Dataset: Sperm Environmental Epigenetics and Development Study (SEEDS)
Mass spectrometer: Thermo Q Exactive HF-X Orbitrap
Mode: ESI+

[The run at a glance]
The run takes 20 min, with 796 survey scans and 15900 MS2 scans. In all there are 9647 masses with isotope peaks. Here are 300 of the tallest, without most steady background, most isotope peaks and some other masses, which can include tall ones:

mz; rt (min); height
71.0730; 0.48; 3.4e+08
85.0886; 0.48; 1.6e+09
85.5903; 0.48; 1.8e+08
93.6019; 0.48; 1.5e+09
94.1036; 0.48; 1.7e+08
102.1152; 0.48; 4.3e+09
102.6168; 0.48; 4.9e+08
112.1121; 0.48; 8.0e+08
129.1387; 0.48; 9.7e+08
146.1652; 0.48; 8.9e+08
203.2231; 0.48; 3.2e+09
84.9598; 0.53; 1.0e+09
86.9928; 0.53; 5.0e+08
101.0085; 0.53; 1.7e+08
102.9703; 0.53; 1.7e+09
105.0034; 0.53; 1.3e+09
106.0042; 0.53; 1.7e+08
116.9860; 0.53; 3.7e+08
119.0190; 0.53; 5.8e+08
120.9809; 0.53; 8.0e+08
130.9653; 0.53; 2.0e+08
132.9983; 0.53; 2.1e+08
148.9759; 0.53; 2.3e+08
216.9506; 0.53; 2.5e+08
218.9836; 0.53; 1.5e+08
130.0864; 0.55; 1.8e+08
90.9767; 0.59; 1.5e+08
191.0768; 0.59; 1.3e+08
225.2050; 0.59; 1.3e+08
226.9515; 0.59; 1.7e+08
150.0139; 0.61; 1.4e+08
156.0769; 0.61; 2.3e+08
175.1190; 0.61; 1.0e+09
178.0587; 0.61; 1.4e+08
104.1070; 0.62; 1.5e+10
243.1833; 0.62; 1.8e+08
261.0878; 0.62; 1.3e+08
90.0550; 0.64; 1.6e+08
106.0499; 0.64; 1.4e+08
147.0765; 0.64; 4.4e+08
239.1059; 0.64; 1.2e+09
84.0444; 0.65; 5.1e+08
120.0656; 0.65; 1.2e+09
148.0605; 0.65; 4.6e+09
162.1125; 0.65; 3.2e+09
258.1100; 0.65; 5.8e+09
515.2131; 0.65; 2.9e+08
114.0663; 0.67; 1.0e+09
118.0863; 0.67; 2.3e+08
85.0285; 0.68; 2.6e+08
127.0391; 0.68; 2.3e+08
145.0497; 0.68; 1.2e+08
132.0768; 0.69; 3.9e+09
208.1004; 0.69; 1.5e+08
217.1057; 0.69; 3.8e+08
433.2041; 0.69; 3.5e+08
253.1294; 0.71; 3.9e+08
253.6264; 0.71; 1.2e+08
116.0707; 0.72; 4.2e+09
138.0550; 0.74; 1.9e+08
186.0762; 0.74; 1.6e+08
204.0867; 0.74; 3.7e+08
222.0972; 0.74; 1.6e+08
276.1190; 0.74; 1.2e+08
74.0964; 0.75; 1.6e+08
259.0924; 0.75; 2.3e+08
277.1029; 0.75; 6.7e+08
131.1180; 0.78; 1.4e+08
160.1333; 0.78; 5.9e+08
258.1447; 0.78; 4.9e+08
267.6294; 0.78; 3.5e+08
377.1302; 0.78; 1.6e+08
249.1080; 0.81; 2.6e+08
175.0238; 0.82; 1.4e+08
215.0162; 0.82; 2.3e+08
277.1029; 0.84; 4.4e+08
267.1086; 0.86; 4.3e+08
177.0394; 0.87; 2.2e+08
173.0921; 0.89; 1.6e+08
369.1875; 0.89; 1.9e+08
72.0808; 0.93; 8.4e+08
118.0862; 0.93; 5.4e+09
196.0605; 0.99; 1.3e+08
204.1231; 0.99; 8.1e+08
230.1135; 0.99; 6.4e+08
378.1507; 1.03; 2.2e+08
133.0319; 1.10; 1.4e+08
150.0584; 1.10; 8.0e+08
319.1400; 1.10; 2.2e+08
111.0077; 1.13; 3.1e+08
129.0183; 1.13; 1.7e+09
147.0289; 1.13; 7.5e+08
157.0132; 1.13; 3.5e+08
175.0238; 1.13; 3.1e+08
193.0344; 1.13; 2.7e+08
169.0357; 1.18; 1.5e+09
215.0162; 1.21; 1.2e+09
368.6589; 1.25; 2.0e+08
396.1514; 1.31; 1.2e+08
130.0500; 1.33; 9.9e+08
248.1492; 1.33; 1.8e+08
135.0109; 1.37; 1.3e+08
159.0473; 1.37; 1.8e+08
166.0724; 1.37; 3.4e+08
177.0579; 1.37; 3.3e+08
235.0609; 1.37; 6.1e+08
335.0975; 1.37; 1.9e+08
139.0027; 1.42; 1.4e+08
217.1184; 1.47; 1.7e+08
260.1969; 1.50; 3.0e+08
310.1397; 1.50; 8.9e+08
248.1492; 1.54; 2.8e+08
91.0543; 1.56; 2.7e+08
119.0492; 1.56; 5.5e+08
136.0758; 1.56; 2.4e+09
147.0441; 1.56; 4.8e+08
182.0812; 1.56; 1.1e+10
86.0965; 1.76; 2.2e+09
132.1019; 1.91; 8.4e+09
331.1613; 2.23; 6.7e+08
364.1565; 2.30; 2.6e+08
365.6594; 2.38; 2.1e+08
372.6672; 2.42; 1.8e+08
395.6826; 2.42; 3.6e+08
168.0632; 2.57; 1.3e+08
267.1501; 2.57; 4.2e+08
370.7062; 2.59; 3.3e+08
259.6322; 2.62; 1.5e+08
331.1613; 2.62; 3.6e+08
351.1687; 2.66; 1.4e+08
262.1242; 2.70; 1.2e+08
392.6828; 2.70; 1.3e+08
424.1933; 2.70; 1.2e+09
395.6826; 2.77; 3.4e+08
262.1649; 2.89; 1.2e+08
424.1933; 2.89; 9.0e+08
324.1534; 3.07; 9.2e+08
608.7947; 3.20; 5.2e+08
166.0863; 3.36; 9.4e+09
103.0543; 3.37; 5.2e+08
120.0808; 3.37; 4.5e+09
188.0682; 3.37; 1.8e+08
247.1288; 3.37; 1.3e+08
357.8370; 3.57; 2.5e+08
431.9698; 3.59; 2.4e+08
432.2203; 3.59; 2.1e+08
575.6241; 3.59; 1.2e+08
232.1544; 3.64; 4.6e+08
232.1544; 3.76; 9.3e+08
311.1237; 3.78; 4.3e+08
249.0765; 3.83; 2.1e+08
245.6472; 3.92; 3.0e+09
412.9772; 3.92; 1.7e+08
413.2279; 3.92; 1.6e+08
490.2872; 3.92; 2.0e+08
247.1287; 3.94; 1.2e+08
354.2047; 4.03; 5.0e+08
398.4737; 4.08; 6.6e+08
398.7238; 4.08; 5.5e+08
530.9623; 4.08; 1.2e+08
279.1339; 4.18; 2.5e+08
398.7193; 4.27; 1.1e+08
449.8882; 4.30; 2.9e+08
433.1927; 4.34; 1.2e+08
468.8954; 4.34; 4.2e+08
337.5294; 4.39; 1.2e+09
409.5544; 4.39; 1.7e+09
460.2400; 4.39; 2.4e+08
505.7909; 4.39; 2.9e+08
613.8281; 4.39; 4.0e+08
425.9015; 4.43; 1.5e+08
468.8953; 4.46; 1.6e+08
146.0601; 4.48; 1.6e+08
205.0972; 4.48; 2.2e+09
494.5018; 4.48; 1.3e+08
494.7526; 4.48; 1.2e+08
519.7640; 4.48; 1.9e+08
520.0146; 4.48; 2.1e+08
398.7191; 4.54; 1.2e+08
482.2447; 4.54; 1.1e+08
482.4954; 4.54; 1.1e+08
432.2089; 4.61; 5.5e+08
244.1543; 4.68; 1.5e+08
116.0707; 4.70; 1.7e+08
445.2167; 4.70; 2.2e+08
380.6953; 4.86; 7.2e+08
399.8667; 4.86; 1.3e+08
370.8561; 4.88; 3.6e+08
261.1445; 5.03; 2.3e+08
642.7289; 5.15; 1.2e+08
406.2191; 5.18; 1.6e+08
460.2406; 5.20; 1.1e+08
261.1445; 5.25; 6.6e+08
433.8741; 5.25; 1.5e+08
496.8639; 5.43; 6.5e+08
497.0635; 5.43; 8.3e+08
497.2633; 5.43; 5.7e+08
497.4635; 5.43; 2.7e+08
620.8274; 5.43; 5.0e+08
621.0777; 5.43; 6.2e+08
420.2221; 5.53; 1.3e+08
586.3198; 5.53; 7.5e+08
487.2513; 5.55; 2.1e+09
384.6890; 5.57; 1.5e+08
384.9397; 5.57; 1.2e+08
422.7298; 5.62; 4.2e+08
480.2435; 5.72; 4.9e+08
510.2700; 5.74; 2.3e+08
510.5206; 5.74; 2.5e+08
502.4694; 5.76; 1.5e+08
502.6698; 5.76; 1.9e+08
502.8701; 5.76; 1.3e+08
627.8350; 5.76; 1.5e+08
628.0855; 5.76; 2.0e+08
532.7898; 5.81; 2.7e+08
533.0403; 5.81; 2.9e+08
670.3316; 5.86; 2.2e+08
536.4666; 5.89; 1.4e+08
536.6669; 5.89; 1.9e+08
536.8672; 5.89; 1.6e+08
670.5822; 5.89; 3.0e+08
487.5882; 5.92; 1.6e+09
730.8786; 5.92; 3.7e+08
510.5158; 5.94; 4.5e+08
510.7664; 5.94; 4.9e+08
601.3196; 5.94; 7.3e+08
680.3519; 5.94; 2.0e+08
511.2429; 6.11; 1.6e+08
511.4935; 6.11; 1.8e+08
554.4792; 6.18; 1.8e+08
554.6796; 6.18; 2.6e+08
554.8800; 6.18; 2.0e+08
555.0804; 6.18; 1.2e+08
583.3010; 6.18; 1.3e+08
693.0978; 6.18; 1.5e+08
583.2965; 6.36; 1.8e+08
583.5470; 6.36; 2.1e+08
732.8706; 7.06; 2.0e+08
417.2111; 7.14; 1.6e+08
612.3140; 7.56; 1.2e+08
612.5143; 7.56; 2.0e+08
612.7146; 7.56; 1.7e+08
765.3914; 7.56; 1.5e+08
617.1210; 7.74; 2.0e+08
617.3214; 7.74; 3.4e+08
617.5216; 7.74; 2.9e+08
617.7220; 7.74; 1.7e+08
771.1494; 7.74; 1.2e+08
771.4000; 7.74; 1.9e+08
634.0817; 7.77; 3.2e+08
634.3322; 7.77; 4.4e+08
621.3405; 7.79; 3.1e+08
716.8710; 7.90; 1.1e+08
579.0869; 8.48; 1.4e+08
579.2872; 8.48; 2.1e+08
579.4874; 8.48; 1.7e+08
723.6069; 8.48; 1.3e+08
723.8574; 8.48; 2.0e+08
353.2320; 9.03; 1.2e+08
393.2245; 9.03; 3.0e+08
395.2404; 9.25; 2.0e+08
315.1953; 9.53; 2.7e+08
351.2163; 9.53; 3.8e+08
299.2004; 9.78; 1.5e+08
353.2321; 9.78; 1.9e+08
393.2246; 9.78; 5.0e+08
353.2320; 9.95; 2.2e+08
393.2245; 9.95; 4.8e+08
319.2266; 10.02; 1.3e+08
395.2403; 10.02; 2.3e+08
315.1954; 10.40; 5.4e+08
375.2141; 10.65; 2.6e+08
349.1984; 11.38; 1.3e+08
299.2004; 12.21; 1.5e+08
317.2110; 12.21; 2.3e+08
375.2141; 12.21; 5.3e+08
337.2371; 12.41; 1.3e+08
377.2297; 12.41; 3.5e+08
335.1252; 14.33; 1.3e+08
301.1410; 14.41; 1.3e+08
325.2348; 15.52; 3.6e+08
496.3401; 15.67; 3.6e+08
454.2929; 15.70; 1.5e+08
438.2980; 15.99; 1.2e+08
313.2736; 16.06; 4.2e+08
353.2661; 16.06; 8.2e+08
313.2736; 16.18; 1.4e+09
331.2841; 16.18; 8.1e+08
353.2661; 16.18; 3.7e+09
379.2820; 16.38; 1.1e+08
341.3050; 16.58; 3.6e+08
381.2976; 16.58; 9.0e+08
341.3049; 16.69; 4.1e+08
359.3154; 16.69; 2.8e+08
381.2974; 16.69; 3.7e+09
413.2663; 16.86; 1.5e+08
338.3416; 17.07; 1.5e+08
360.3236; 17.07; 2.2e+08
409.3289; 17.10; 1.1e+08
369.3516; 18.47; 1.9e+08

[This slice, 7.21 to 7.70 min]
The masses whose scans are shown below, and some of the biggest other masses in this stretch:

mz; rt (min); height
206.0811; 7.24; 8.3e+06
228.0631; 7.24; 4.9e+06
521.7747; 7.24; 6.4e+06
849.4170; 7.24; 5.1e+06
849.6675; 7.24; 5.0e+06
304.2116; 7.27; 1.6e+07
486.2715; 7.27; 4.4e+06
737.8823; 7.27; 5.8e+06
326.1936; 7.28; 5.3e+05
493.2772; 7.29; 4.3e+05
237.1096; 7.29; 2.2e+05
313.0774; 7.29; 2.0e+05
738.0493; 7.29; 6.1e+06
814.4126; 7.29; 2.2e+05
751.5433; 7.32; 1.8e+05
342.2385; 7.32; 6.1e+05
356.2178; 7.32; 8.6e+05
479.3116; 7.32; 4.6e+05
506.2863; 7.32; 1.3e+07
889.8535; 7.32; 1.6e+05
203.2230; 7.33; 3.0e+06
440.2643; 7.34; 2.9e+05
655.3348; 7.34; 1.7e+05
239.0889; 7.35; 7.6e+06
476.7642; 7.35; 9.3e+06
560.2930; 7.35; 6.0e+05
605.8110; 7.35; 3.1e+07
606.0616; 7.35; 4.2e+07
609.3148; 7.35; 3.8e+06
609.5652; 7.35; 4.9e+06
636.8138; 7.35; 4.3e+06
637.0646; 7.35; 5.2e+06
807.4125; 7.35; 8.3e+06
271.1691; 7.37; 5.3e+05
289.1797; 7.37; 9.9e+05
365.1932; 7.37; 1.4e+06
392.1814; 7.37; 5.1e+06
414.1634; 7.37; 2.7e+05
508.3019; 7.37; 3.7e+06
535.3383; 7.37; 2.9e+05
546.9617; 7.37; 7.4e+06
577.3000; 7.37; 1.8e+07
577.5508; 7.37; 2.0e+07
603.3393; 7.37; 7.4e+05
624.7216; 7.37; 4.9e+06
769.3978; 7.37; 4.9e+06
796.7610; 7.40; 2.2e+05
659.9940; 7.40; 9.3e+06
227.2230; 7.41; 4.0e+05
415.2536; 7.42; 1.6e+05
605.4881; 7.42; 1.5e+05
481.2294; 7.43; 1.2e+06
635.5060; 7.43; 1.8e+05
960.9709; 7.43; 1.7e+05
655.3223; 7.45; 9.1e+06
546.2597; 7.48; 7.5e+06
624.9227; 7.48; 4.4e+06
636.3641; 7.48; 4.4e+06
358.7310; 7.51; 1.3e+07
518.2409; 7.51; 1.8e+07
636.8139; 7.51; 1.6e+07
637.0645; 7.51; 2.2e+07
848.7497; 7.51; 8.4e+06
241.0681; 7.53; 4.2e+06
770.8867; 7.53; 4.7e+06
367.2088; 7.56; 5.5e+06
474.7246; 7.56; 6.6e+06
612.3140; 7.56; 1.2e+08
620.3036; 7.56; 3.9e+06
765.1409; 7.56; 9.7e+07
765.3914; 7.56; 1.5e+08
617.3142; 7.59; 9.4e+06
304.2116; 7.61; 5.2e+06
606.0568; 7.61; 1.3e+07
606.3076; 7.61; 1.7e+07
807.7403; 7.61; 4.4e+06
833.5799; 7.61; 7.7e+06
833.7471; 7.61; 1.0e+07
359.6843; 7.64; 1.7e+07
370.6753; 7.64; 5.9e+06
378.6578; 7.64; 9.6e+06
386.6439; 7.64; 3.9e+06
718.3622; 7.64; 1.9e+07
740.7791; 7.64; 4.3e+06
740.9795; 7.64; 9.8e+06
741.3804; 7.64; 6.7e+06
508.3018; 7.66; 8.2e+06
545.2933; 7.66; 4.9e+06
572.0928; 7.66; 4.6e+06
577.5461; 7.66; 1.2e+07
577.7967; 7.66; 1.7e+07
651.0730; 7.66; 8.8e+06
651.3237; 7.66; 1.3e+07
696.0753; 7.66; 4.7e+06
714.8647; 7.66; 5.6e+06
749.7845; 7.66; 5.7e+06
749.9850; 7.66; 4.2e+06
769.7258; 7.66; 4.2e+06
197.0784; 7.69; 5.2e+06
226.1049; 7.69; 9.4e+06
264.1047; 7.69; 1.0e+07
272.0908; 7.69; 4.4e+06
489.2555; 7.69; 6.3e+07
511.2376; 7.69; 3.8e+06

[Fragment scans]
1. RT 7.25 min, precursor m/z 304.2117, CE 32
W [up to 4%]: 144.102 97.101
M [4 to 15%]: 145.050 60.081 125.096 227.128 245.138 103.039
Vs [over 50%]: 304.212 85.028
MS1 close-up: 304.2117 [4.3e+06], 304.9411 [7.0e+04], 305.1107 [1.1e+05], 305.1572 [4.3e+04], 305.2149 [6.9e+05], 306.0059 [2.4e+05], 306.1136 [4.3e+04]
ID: Level 3: CAR 8:0;O | C15H29NO5 | [M+H]+. Only the carbons, unsaturation and extra oxygens of the chain are known.
Peaks: 60.081: C3H10N+; 85.028: C4H5O2+; 103.039: C4H7O3+; 125.096: C8H13O+; 144.102: C7H14NO2+; 145.050: C6H9O4+; 227.128: C12H19O4+; 245.138: C12H21O5+ (loss of C3H9N); 304.212: C15H30NO5+ (precursor)

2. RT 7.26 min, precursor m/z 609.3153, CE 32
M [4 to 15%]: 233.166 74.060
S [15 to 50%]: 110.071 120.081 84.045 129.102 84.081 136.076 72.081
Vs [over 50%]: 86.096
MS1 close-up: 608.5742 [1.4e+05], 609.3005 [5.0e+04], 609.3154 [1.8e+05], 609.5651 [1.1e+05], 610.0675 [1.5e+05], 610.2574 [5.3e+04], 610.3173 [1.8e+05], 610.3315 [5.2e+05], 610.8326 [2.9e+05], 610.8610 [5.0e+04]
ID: Fragments with one fitting formula: 136.076 C8H10NO+, 129.102 C6H13N2O+, 120.081 C8H10N+, 110.071 C5H8N3+, 86.096 C5H12N+, 84.081 C5H10N+, 84.045 C4H6NO+, 74.060 C3H8NO+, 72.081 C4H10N+. Possible markers: 136.076 (tyrosine immonium), 120.081 (phenylalanine immonium), 110.071 (histidine immonium). The spectrum may be mixed.

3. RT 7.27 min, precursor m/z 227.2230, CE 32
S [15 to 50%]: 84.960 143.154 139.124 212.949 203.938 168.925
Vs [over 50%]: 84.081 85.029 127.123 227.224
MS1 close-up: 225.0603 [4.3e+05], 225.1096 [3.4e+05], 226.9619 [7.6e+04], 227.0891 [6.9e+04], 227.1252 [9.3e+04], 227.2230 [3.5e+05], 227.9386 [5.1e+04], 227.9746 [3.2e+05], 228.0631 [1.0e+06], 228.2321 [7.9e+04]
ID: Best ion formula, uncertain: C12H27N4+. Confidence 0.66. The spectrum may be mixed.
Peaks: 84.081: C5H10N+; 127.123: C7H15N2+; 139.124: C8H15N2+ (loss of C4H12N2); 143.154: C8H19N2+ (loss of C4H8N2); 227.224: C12H27N4+ (precursor)
Possible structures for C12H26N4 [M+H]+ (probability): 1,5,9,13-tetrazacyclohexadec-13-ene, C1=NCCCNCCCNCCCNCC1 0.24; 1,5,8,12-tetrazabicyclo[10.2.2]hexadecane, C1CNCCNCCCN2CCN(C1)CC2 0.10; 1,4,8,11-tetrazabicyclo[6.6.2]hexadecane, C1CNCCN2CCCNCCN(C1)CC2 0.06; not listed 0.60

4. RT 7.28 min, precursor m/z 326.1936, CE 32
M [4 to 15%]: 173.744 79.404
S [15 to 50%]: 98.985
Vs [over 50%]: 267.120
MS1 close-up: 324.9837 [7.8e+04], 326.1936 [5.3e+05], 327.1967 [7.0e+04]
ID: Tentatively the lipid CAR 8:0;O (C15H29NO5, [M+Na]+). Confidence 0.52.
Peaks: 267.120: C12H20NaO5+ (loss of C3H9N)

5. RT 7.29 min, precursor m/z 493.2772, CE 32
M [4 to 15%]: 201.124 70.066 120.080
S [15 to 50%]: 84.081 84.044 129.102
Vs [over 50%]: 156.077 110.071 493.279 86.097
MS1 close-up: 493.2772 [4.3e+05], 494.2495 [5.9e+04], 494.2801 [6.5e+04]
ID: Best ion formula, uncertain: C23H37N6O6+. Confidence 0.54.
Peaks: 70.066: C4H8N+; 84.044: C4H6NO+; 84.081: C5H10N+; 86.097: C5H12N+; 110.071: C5H8N3+; 120.080: C8H10N+; 129.102: C6H13N2O+; 156.077: C6H10N3O2+; 201.124: C9H17N2O3+; 493.279: C23H37N6O6+ (precursor)

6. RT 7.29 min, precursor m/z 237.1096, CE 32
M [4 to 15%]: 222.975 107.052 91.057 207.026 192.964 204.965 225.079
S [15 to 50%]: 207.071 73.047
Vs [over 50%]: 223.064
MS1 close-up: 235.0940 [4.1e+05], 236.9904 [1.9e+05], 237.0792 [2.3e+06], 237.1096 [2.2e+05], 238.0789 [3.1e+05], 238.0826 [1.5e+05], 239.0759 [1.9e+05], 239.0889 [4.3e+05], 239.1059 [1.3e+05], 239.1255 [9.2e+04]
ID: Likely siloxane background ion. Confidence 0.95. The spectrum may be mixed.

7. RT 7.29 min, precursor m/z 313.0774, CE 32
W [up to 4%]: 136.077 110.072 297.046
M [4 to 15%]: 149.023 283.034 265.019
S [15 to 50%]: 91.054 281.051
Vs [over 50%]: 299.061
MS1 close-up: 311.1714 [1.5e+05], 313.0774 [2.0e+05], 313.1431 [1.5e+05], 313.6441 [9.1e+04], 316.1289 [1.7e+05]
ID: Fragments with one fitting formula: 91.054 C7H7+. Possible markers: 91.054 (benzyl or tropylium). The spectrum may be mixed.

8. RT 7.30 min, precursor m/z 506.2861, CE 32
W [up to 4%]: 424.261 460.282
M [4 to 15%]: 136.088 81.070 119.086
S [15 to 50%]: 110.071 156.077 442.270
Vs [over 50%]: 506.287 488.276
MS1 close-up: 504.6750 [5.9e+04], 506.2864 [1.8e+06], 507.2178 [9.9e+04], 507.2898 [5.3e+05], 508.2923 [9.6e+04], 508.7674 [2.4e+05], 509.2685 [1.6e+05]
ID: Likely formula C26H39N3O7 ([M+H]+, ion C26H40N3O7+). Confidence 0.80.
Peaks: 81.070: C6H9+; 110.071: C5H8N3+; 119.086: C9H11+; 136.088: C7H10N3+; 156.077: C6H10N3O2+; 424.261: C25H34N3O3+; 442.270: C25H36N3O4+ (loss of CH2O2 + H2O); 460.282: C25H38N3O5+ (loss of CH2O2); 488.276: C26H38N3O6+ (loss of H2O); 506.287: C26H40N3O7+ (precursor)

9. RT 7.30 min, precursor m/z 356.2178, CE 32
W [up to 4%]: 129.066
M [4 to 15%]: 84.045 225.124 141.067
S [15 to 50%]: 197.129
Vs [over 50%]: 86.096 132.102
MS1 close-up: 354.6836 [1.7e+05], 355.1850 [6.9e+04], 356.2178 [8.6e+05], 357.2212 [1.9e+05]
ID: The ion is C17H30N3O5+. Confidence 1.00.
Peaks: 84.045: C4H6NO+; 86.096: C5H12N+; 132.102: C6H14NO2+; 141.067: C6H9N2O2+; 197.129: C10H17N2O2+; 225.124: C11H17N2O3+

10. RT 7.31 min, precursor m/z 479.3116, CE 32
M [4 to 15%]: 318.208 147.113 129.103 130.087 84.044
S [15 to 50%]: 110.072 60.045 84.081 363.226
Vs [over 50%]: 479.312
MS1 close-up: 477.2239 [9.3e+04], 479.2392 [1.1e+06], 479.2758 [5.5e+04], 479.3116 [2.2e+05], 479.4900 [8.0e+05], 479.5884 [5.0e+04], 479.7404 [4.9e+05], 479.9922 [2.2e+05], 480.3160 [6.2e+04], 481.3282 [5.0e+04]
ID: Best ion formula, uncertain: C26H43N2O6+. Confidence 0.69. The spectrum may be mixed.
Peaks: 60.045: C2H6NO+; 84.044: C4H6NO+; 84.081: C5H10N+; 129.103: C6H13N2O+; 130.087: C6H12NO2+; 147.113: C6H15N2O2+; 318.208: C19H28NO3+; 479.312: C26H43N2O6+ (precursor)

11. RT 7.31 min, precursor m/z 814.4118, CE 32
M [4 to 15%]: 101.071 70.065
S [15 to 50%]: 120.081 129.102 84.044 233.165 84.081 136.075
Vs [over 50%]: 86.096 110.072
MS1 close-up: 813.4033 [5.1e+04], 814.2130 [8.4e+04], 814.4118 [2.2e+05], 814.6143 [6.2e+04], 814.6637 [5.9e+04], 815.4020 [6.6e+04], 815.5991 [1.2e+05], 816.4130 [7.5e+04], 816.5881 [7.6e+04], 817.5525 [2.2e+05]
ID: Fragments with one fitting formula: 129.102 C6H13N2O+, 120.081 C8H10N+, 110.072 C5H8N3+, 101.071 C4H9N2O+, 86.096 C5H12N+, 84.081 C5H10N+, 84.044 C4H6NO+, 70.065 C4H8N+. Possible markers: 120.081 (phenylalanine immonium), 110.072 (histidine immonium), 86.096 (leucine or isoleucine immonium).

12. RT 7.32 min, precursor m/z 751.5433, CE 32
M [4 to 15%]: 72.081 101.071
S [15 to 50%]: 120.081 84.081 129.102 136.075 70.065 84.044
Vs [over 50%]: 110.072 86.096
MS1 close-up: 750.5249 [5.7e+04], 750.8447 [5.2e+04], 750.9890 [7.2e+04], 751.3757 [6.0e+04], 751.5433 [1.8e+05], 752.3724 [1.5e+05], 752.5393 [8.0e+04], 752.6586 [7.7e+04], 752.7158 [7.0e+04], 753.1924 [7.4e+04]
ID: Fragments with one fitting formula: 129.102 C6H13N2O+, 120.081 C8H10N+, 110.072 C5H8N3+, 101.071 C4H9N2O+, 86.096 C5H12N+, 84.081 C5H10N+, 84.044 C4H6NO+, 72.081 C4H10N+, 70.065 C4H8N+. Possible markers: 120.081 (phenylalanine immonium), 110.072 (histidine immonium), 86.096 (leucine or isoleucine immonium). The spectrum may be mixed.

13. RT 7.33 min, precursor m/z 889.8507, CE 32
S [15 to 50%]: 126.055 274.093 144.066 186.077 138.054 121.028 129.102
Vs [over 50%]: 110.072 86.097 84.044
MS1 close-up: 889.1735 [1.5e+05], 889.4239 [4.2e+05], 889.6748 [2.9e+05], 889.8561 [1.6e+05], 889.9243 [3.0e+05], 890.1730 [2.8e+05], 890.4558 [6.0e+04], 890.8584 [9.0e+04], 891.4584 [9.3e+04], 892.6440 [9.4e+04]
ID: Fragments with one fitting formula: 144.066 C6H10NO3+, 126.055 C6H8NO2+, 86.097 C5H12N+, 84.044 C4H6NO+. Possible markers: 86.097 (leucine or isoleucine immonium), 84.044 (glutamate or glutamine fragment). The spectrum may be mixed.

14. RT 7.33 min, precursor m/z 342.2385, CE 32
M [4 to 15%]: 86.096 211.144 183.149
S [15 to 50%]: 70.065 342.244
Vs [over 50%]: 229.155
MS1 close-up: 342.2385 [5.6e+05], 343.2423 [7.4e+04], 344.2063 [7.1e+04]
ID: Level 2: diprotin A | C17H31N3O4 | [M+H]+ | C(C)(CC)C(NC(=O)C1CCCN1C(=O)C(N)C(C)CC)C(=O)O Regioisomers cannot be ruled out by MS2.
Peaks: 70.065: C4H8N+; 86.096: C5H12N+; 183.149: C10H19N2O+; 211.144: C11H19N2O2+; 229.155: C11H21N2O3+

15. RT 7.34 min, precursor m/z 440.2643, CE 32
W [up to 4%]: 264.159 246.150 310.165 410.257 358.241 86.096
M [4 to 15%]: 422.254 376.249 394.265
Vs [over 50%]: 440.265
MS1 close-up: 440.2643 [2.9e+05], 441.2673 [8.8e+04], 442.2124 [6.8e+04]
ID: The ion is C23H38NO7+. Confidence 0.93.
Peaks: 86.096: C5H12N+; 246.150: C15H20NO2+; 264.159: C15H22NO3+; 310.165: C16H24NO5+; 376.249: C22H34NO4+ (loss of CH2O2 + H2O); 422.254: C23H36NO6+ (loss of H2O); 440.265: C23H38NO7+ (precursor)

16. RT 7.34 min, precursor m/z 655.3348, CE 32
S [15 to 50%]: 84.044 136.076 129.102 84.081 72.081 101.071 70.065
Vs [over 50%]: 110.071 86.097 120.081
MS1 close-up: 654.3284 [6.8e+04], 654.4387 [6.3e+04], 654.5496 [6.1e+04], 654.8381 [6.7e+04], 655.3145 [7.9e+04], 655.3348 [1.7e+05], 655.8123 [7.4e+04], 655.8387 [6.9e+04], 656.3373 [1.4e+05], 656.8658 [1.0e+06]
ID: Fragments with one fitting formula: 136.076 C8H10NO+, 129.102 C6H13N2O+, 120.081 C8H10N+, 110.071 C5H8N3+, 101.071 C4H9N2O+, 86.097 C5H12N+, 84.081 C5H10N+, 84.044 C4H6NO+, 72.081 C4H10N+, 70.065 C4H8N+. Possible markers: 136.076 (tyrosine immonium), 120.081 (phenylalanine immonium), 110.071 (histidine immonium). The spectrum may be mixed.

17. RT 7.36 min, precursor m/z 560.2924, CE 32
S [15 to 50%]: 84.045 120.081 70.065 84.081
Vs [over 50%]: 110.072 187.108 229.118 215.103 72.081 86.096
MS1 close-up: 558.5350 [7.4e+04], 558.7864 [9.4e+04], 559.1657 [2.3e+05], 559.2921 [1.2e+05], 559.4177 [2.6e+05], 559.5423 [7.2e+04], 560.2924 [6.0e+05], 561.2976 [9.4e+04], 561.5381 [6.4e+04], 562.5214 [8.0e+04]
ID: Likely formula C24H41N5O10 ([M+H]+, ion C24H42N5O10+). Confidence 0.99.
Peaks: 70.065: C4H8N+; 72.081: C4H10N+; 84.045: C4H6NO+; 84.081: C5H10N+; 86.096: C5H12N+; 110.072: C5H8N3+; 120.081: C8H10N+; 187.108: C8H15N2O3+; 215.103: C9H15N2O4+; 229.118: C10H17N2O4+

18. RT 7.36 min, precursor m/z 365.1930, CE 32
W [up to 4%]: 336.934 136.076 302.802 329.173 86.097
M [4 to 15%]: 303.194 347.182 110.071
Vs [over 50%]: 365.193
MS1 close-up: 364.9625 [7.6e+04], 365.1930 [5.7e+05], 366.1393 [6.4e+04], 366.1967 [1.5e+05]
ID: Neutral losses: H2O to 347.182. Formula candidates: C16H25N6O4+ 0.71. If right, neutral C16H24N6O4, [M+H]+. If C16H25N6O4+: fragments: 347.182 C16H23N6O3+, 329.173 C16H21N6O2+, 303.194 C15H23N6O+, 136.076 C8H10NO+, 110.071 C5H8N3+, 86.097 C5H12N+.

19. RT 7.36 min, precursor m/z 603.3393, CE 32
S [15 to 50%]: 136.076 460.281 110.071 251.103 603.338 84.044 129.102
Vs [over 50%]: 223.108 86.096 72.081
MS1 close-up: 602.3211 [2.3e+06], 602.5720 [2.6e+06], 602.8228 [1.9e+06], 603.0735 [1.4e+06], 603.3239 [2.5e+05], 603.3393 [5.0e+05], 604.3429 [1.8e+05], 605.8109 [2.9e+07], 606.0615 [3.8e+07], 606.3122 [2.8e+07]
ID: Formula candidates: C31H47N4O8+ 0.54. If right, neutral C31H46N4O8, [M+H]+. If C31H47N4O8+: peaks explained: 460.281 C25H38N3O5+, 251.103 C12H15N2O4+, 223.108 C11H15N2O3+, 136.076 C8H10NO+, 129.102 C6H13N2O+, 110.071 C5H8N3+, 86.096 C5H12N+, 84.044 C4H6NO+, 72.081 C4H10N+. The spectrum may be mixed.

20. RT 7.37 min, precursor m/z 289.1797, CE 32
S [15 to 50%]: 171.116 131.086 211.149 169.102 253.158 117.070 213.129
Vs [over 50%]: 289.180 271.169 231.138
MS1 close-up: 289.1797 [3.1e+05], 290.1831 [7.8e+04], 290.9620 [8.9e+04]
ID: The ion is C18H25O3+. Confidence 0.98.
Peaks: 117.070: C9H9+; 131.086: C10H11+; 169.102: C13H13+; 171.116: C13H15+; 231.138: C15H19O2+ (loss of C3H6O); 253.158: C18H21O+ (loss of 2 H2O); 271.169: C18H23O2+ (loss of H2O); 289.180: C18H25O3+ (precursor)

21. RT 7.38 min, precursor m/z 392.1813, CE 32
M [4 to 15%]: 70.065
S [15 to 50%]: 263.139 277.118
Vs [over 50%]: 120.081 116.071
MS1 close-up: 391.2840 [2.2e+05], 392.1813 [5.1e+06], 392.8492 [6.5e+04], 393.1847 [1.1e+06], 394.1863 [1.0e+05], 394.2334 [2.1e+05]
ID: Likely formula C19H25N3O6 ([M+H]+, ion C19H26N3O6+). Confidence 1.00.
Peaks: 70.065: C4H8N+; 116.071: C5H10NO2+; 120.081: C8H10N+; 263.139: C14H19N2O3+; 277.118: C14H17N2O4+
Possible structures for C19H25N3O6 [M+H]+ (probability): NC(CCC(=O)NC(Cc1ccccc1)C(=O)N1CCCC1C(=O)O)C(=O)O (in silico) 0.20; not listed 0.80

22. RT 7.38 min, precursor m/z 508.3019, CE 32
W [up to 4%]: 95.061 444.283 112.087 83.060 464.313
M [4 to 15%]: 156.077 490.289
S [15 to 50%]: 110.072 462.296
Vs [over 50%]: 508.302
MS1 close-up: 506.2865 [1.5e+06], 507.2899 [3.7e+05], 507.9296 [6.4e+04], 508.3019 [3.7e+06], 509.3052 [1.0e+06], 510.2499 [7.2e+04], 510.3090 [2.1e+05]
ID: Best ion formula, uncertain: C26H42N3O7+. Confidence 0.75.
Peaks: 83.060: C4H7N2+; 95.061: C5H7N2+; 110.072: C5H8N3+; 112.087: C5H10N3+; 156.077: C6H10N3O2+; 462.296: C25H40N3O5+ (loss of CH2O2); 464.313: C25H42N3O5+ (loss of CO2); 508.302: C26H42N3O7+ (precursor)

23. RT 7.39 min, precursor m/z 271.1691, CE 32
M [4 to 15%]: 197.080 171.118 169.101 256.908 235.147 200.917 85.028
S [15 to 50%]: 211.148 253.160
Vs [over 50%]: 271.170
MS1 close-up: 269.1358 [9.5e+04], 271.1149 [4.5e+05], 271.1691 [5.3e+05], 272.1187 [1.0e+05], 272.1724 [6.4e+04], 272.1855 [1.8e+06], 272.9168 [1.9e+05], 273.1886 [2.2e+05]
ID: Appears at about the same time as scan 20, which has this ion among its fragments, so it may be a piece broken off in the ion source. Going by this scan only: The ion is C18H23O2+. Confidence 0.96.
Peaks: 85.028: C4H5O2+; 169.101: C13H13+; 171.118: C13H15+; 211.148: C16H19+ (loss of C2H4O2); 271.170: C18H23O2+ (precursor)
Possible structures (probability): Tanzawaic acid A, Cc1ccc2c(c1C=CC=CC(=O)O)C(C)CC(C)C2 as [M+H]+ 0.15; Tanzawaic acid L, CC1=C(C=CC=CC(=O)O)C2C(C)CC(C)(O)CC2C=C1 as [M+H-H2O]+ 0.05; not listed 0.80

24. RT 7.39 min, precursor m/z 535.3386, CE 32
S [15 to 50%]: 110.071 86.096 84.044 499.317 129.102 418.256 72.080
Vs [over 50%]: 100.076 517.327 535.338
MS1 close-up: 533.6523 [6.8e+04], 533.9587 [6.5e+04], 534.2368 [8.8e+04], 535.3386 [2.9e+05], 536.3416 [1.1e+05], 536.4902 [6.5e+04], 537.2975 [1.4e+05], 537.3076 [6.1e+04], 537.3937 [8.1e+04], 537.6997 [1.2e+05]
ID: Neutral losses: H2O to 517.327, 2 H2O to 499.317. Fragments with one fitting formula: 110.071 C5H8N3+, 100.076 C5H10NO+, 86.096 C5H12N+, 84.044 C4H6NO+, 72.080 C4H10N+. Possible markers: 110.071 (histidine immonium), 86.096 (leucine or isoleucine immonium), 84.044 (glutamate or glutamine fragment). Formula candidates: C30H43N6O3+ 0.19.

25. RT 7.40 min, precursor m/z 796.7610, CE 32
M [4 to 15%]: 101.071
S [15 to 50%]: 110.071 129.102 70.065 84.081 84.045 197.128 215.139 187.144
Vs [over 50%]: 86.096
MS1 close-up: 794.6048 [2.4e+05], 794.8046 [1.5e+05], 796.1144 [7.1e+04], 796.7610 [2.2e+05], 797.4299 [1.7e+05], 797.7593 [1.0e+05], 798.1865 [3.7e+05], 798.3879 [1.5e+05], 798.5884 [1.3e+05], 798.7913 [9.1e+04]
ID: Fragments with one fitting formula: 129.102 C6H13N2O+, 110.071 C5H8N3+, 101.071 C4H9N2O+, 86.096 C5H12N+, 84.081 C5H10N+, 84.045 C4H6NO+, 70.065 C4H8N+. Possible markers: 110.071 (histidine immonium), 86.096 (leucine or isoleucine immonium), 84.081 (lysine or pipecolate immonium). The spectrum may be mixed.

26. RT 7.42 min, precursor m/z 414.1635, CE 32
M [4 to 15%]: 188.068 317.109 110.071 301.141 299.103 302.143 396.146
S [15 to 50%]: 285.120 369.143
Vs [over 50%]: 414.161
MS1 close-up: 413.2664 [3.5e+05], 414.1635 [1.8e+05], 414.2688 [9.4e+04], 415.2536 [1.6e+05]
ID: Appears at about the same time as scan 21, and together they fit one molecule, C19H25N3O6, as [M+H]+ there and [M+Na]+ here. Going by this scan only: Neutral losses: CH3NO to 369.143, C5H7NO3 to 285.120. Fragments with one fitting formula: 110.071 C5H8N3+. Possible markers: 110.071 (histidine immonium). Formula candidates: C19H25N3NaO6+ 0.17.

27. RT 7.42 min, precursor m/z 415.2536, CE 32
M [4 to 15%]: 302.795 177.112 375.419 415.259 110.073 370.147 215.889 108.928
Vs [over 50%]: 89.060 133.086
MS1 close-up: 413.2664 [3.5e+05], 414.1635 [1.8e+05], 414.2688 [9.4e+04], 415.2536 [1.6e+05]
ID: Likely Nonaethylene glycol, OCCOCCOCCOCCOCCOCCOCCOCCOCCO (C18H38O10, [M+H]+). Confidence 0.89.
Peaks: 89.060: C4H9O2+; 133.086: C6H13O3+; 177.112: C8H17O4+; 415.259: C18H39O10+ (precursor)
Possible structures for C18H38O10 [M+H]+ (probability): Nonaethylene glycol, OCCOCCOCCOCCOCCOCCOCCOCCOCCO 0.89; not listed 0.11

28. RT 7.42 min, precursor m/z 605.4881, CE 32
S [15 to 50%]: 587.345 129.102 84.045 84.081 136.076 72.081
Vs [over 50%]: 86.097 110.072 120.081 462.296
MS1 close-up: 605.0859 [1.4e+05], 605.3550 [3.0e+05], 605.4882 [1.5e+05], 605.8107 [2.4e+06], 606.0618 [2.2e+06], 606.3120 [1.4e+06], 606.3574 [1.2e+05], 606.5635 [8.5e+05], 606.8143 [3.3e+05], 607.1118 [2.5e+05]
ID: Fragments with one fitting formula: 136.076 C8H10NO+, 129.102 C6H13N2O+, 120.081 C8H10N+, 110.072 C5H8N3+, 86.097 C5H12N+, 84.081 C5H10N+, 84.045 C4H6NO+, 72.081 C4H10N+. Possible markers: 136.076 (tyrosine immonium), 120.081 (phenylalanine immonium), 110.072 (histidine immonium). The spectrum may be mixed.

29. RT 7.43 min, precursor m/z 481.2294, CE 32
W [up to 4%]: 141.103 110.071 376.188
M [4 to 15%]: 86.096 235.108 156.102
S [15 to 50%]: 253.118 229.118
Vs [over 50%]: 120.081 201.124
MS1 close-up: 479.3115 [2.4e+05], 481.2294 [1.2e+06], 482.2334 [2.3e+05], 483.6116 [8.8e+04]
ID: Likely formula C22H32N4O8 ([M+H]+, ion C22H33N4O8+). Confidence 0.99. Likely class: Polypeptides.
Peaks: 86.096: C5H12N+; 120.081: C8H10N+; 156.102: C8H14NO2+; 201.124: C9H17N2O3+; 229.118: C10H17N2O4+; 235.108: C12H15N2O3+; 253.118: C12H17N2O4+

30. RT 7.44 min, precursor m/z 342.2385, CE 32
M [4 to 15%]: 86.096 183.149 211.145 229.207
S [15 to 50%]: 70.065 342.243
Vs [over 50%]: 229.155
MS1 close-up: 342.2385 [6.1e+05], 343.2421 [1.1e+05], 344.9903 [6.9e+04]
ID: [M+H]+, C17H31N3O4, CCC(C)C(N)C(=O)N1CCCC1C(=O)NC(C(=O)O)C(C)CC, diprotin A [level 2] No standard was run, so an isomer is possible.
Peaks: 70.065: C4H8N+; 86.096: C5H12N+; 183.149: C10H19N2O+; 211.145: C11H19N2O2+; 229.155: C11H21N2O3+; 342.243: C17H32N3O4+ (precursor)

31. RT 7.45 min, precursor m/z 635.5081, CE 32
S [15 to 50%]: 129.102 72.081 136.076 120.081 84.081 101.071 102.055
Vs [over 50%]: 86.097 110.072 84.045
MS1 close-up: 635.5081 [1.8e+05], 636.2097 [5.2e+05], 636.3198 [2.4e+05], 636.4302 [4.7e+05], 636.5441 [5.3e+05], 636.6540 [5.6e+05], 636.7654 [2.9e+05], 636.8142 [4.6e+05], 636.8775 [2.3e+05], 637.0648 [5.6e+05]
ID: Fragments with one fitting formula: 136.076 C8H10NO+, 129.102 C6H13N2O+, 120.081 C8H10N+, 110.072 C5H8N3+, 102.055 C4H8NO2+, 101.071 C4H9N2O+, 86.097 C5H12N+, 84.081 C5H10N+, 84.045 C4H6NO+, 72.081 C4H10N+. Possible markers: 136.076 (tyrosine immonium), 120.081 (phenylalanine immonium), 110.072 (histidine immonium). The spectrum may be mixed.

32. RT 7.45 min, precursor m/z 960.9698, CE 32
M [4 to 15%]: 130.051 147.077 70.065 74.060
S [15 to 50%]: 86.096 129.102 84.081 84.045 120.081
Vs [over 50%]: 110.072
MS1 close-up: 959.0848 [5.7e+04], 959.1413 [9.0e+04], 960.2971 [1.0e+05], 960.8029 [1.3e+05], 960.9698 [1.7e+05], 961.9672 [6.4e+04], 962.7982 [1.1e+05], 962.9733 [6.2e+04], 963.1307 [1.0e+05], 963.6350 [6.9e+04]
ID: Fragments with one fitting formula: 147.077 C5H11N2O3+, 130.051 C5H8NO3+, 129.102 C6H13N2O+, 120.081 C8H10N+, 110.072 C5H8N3+, 86.096 C5H12N+, 84.081 C5H10N+, 84.045 C4H6NO+, 74.060 C3H8NO+, 70.065 C4H8N+. Possible markers: 120.081 (phenylalanine immonium), 110.072 (histidine immonium), 86.096 (leucine or isoleucine immonium). The spectrum may be mixed.

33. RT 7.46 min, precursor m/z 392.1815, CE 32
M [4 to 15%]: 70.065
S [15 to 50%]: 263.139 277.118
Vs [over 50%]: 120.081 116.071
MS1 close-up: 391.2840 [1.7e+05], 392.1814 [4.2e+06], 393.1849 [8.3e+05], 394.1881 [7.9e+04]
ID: Likely formula C19H25N3O6 ([M+H]+, ion C19H26N3O6+). Confidence 1.00.
Peaks: 70.065: C4H8N+; 116.071: C5H10NO2+; 120.081: C8H10N+; 263.139: C14H19N2O3+; 277.118: C14H17N2O4+
Possible structures for C19H25N3O6 [M+H]+ (probability): NC(CCC(=O)NC(Cc1ccccc1)C(=O)N1CCCC1C(=O)O)C(=O)O (in silico) 0.20; not listed 0.80

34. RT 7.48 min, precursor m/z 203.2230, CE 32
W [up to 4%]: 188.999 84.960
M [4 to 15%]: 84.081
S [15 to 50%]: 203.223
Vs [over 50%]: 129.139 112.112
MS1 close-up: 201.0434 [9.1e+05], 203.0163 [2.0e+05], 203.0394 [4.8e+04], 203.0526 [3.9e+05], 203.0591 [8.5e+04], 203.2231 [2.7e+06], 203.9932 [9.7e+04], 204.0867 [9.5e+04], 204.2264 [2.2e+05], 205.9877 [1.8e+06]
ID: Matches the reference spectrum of Spermine. Formula C10H26N4, ion [M+H]+, structure NCCCNCCCCNCCCN.
Peaks: 84.081: C5H10N+; 129.139: C7H17N2+ (loss of C3H10N2); 203.223: C10H27N4+ (precursor)

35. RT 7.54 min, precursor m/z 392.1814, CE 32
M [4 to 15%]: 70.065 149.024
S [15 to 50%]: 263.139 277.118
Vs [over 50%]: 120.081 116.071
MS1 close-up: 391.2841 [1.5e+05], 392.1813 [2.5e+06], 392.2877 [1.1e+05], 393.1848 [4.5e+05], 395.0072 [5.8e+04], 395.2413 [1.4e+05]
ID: Likely formula C19H25N3O6 ([M+H]+, ion C19H26N3O6+). Confidence 1.00. Likely class: Carboxylic acids and derivatives.
Peaks: 70.065: C4H8N+; 116.071: C5H10NO2+; 120.081: C8H10N+; 149.024: C8H5O3+; 263.139: C14H19N2O3+; 277.118: C14H17N2O4+
Possible structures for C19H25N3O6 [M+H]+ (probability): NC(CCC(=O)NC(Cc1ccccc1)C(=O)N1CCCC1C(=O)O)C(=O)O (in silico) 0.20; not listed 0.80

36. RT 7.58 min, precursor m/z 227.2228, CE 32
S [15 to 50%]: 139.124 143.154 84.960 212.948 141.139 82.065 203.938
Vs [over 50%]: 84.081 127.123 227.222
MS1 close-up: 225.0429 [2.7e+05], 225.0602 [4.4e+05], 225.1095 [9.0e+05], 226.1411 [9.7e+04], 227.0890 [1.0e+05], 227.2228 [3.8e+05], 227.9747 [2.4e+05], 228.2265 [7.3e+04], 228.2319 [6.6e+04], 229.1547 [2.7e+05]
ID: Likely formula C12H26N4 ([M+H]+, ion C12H27N4+). Confidence 0.93.
Peaks: 82.065: C5H8N+; 84.081: C5H10N+; 127.123: C7H15N2+; 139.124: C8H15N2+ (loss of C4H12N2); 141.139: C8H17N2+ (loss of C4H10N2); 143.154: C8H19N2+ (loss of C4H8N2); 227.222: C12H27N4+ (precursor)
Possible structures for C12H26N4 [M+H]+ (probability): 1,5,9,13-tetrazacyclohexadec-13-ene, C1=NCCCNCCCNCCCNCC1 0.28; 2-[4-(1,3-diazinan-2-yl)butyl]-1,3-diazinane, C1CNC(CCCCC2NCCCN2)NC1 0.06; 1,4,8,11-tetrazabicyclo[6.6.2]hexadecane, C1CNCCN2CCCNCCN(C1)CC2 0.05; 1-[4-(1,3-diazinan-2-yl)butyl]-1,3-diazinane, C1CNC(CCCCN2CCCNC2)NC1 0.03; not listed 0.58

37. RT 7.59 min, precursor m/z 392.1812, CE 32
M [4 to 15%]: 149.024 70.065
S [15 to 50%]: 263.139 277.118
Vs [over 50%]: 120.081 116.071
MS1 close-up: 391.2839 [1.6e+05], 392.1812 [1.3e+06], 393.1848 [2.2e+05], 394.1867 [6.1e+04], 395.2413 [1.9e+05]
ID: Likely formula C19H25N3O6 ([M+H]+, ion C19H26N3O6+). Confidence 1.00. Likely class: Carboxylic acids and derivatives.
Peaks: 70.065: C4H8N+; 116.071: C5H10NO2+; 120.081: C8H10N+; 149.024: C8H5O3+; 263.139: C14H19N2O3+; 277.118: C14H17N2O4+
Possible structures for C19H25N3O6 [M+H]+ (probability): NC(CCC(=O)NC(Cc1ccccc1)C(=O)N1CCCC1C(=O)O)C(=O)O (in silico) 0.20; not listed 0.80

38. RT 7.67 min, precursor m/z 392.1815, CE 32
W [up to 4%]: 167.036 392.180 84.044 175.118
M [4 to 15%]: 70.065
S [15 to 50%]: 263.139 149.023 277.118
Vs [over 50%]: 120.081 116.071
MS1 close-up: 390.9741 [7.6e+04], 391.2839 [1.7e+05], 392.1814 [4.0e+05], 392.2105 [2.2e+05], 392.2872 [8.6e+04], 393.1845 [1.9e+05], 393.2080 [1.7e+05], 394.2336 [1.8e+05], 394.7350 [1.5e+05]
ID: Likely formula C19H25N3O6 ([M+H]+, ion C19H26N3O6+). Confidence 1.00.
Peaks: 70.065: C4H8N+; 116.071: C5H10NO2+; 120.081: C8H10N+; 149.023: C8H5O3+; 263.139: C14H19N2O3+; 277.118: C14H17N2O4+; 392.180: C19H26N3O6+ (precursor)
Possible structures for C19H25N3O6 [M+H]+ (probability): NC(CCC(=O)NC(Cc1ccccc1)C(=O)N1CCCC1C(=O)O)C(=O)O (in silico) 0.20; not listed 0.80

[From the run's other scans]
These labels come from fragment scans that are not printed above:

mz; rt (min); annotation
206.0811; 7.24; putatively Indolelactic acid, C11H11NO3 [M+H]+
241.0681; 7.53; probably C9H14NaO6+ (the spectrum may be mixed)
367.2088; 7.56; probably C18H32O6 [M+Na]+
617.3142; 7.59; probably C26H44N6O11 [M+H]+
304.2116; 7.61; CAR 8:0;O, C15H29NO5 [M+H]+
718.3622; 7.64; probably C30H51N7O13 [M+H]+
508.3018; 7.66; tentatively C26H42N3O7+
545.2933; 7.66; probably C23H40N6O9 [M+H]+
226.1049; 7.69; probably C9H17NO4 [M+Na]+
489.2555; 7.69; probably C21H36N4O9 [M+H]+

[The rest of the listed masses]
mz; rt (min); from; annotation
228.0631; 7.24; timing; probably [M+Na]+ of the molecule that gives 206.0811 (putatively Indolelactic acid)
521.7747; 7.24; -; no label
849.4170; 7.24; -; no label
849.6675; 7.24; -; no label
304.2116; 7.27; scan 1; CAR 8:0;O, C15H29NO5 [M+H]+
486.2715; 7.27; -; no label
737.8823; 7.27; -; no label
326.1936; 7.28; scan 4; tentatively CAR 8:0;O, C15H29NO5 [M+Na]+
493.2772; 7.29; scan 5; tentatively C23H37N6O6+
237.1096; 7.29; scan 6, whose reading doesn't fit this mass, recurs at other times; no label (perhaps background, or a peak's tail)
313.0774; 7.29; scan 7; no label
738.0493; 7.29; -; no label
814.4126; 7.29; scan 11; no label
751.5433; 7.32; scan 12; no label
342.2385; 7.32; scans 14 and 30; putatively diprotin A or an isomer, C17H31N3O4 [M+H]+
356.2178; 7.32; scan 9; C17H30N3O5+
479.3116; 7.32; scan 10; tentatively C26H43N2O6+ (the spectrum may be mixed)
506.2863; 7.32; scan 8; probably C26H39N3O7 [M+H]+
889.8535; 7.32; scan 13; no label
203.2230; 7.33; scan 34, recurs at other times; putatively Spermine, C10H26N4 [M+H]+ (perhaps background, or a peak's tail)
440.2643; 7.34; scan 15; C23H38NO7+
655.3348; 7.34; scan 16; no label
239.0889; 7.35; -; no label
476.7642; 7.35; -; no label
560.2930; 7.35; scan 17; probably C24H41N5O10 [M+H]+
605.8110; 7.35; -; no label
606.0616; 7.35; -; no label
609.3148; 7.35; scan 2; no label
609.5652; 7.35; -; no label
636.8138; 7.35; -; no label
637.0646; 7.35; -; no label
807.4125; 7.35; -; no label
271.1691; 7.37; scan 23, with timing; C18H23O2+, probably an in-source fragment of the molecule that gives 289.1797 (C18H25O3+)
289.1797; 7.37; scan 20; C18H25O3+
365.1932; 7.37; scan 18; no label
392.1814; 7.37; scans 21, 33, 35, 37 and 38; probably C19H25N3O6 [M+H]+
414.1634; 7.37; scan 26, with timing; probably [M+Na]+ of the molecule that gives 392.1814 (C19H25N3O6)
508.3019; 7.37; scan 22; tentatively C26H42N3O7+
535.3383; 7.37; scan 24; no label
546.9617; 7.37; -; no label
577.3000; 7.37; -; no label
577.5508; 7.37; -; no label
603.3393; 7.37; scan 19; no label
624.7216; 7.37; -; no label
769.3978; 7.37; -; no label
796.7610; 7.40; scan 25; no label
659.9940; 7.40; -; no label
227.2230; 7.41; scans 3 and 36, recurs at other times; probably C12H26N4 [M+H]+ (perhaps background, or a peak's tail)
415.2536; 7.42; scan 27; likely Nonaethylene glycol, C18H38O10 [M+H]+, usually a lab contaminant
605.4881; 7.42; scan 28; no label
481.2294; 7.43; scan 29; probably C22H32N4O8 [M+H]+
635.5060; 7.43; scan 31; no label
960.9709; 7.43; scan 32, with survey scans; probably an isotope peak of 960.6362
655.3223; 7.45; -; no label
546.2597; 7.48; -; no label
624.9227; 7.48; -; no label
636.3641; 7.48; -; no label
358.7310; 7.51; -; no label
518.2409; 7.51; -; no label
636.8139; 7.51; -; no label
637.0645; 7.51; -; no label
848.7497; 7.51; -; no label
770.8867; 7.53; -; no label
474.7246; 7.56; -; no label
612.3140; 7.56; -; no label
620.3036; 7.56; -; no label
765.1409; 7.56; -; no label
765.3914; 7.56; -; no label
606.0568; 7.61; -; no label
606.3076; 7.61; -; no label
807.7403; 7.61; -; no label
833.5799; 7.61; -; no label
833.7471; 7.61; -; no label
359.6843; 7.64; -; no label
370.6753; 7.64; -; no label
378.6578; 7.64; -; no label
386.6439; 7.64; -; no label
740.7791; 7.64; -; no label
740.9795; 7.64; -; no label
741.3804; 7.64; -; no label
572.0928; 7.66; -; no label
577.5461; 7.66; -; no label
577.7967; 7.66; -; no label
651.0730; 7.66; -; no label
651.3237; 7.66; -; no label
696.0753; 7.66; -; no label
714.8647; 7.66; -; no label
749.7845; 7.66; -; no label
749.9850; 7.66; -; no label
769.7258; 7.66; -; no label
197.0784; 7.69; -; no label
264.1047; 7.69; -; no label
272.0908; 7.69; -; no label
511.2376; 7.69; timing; probably [M+Na]+ of the molecule that gives 489.2555 (C21H36N4O9)

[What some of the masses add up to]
- At 7.24 min, 2 masses probably come from one molecule, putatively Indolelactic acid (C11H11NO3): 206.0811 [M+H]+ and 228.0631 [M+Na]+.
- At 7.37 min, 2 masses probably come from one molecule, C19H25N3O6: 392.1814 [M+H]+ and 414.1634 [M+Na]+.
- At 7.69 min, 2 masses probably come from one molecule, C21H36N4O9: 489.2555 [M+H]+ and 511.2376 [M+Na]+.